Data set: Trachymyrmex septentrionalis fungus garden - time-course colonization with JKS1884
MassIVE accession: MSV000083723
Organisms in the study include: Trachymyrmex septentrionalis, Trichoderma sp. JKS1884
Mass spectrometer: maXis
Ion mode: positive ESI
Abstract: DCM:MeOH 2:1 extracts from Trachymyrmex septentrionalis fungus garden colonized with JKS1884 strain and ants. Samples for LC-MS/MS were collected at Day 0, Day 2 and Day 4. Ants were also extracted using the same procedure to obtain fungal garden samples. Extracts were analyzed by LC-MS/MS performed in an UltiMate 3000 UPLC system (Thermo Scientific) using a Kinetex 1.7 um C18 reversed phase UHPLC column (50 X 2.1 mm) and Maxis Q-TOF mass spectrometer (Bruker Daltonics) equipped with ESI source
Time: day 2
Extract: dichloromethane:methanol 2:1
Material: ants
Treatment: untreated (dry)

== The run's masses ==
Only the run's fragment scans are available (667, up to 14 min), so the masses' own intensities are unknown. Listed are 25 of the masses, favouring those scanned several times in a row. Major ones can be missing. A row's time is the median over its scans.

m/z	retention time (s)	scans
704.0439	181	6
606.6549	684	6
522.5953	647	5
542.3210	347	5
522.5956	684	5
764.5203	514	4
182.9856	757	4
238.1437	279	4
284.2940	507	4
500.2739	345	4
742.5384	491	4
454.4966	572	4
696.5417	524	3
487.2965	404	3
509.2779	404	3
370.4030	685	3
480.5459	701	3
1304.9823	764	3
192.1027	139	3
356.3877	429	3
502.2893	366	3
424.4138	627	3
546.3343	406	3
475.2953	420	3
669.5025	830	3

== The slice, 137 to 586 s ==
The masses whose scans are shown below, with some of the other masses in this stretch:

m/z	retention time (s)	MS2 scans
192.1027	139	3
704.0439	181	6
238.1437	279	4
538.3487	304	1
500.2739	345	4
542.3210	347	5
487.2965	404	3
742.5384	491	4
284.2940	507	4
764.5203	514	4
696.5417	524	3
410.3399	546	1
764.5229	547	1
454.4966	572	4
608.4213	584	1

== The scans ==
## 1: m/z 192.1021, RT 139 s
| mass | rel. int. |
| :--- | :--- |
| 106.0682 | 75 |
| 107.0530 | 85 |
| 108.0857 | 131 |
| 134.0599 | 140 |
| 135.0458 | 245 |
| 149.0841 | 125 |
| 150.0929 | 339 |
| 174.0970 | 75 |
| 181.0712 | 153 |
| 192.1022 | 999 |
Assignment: Ion formula C11H14NO2+; adduct and structure open.
Assigned peaks:
- 192.1022 = C11H14NO2+ (precursor)
- 150.0929 = C9H12NO+
- 149.0841 = C9H11NO+•
- 135.0458 = C8H7O2+
- 134.0599 = C8H8NO+

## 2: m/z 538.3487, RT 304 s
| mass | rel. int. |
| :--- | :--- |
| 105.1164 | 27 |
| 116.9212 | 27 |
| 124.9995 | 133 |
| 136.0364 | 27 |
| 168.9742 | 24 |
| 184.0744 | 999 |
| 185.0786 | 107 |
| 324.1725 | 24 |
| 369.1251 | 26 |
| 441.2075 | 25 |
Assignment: Likely formula C26H52NO8P ([M+H]+, ion C26H53NO8P+). A better scan would help confirm this.
Assigned peaks:
- 184.0744 = C5H15NO4P+
- 124.9995 = C2H6O4P+

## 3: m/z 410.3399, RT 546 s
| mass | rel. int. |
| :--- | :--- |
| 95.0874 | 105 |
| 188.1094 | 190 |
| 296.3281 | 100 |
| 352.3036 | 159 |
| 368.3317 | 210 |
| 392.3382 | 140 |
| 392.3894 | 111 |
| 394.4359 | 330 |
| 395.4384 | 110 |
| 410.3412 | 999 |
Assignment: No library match. No confident formula. Neutral losses: C2H2O to 368.3317.

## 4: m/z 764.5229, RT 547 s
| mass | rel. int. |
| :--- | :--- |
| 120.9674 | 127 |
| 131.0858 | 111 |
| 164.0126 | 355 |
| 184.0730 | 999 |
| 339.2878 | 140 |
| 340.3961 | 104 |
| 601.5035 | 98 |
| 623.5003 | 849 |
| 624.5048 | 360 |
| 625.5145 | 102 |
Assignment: Ion formula probably C43H75NO8P+. Class: Glycerophospholipids.
Assigned peaks:
- 340.3961 = C23H50N+
- 164.0126 = C4H7NO4P+
- 131.0858 = C10H11+

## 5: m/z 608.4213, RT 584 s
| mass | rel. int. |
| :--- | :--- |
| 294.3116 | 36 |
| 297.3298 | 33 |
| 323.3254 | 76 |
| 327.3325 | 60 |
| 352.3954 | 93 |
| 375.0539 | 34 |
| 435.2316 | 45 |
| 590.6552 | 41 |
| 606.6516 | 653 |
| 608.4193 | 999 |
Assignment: Ion formula probably C36H60NNaO3P+. This ion alone may not settle the call.

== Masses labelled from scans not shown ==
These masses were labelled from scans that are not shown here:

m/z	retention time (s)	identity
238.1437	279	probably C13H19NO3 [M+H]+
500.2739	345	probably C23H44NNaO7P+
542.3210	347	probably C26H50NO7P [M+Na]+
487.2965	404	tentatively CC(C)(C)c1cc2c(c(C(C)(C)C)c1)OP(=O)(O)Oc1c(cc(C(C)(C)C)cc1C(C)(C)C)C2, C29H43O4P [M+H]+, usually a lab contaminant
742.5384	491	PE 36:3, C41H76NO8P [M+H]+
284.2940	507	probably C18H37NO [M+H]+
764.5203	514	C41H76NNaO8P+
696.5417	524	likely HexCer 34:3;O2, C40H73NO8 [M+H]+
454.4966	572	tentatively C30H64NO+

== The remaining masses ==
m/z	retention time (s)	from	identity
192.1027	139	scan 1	C11H14NO2+
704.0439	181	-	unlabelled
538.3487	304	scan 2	probably C26H52NO8P [M+H]+
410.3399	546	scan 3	unlabelled
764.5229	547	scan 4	tentatively C43H75NO8P+
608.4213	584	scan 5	tentatively C36H60NNaO3P+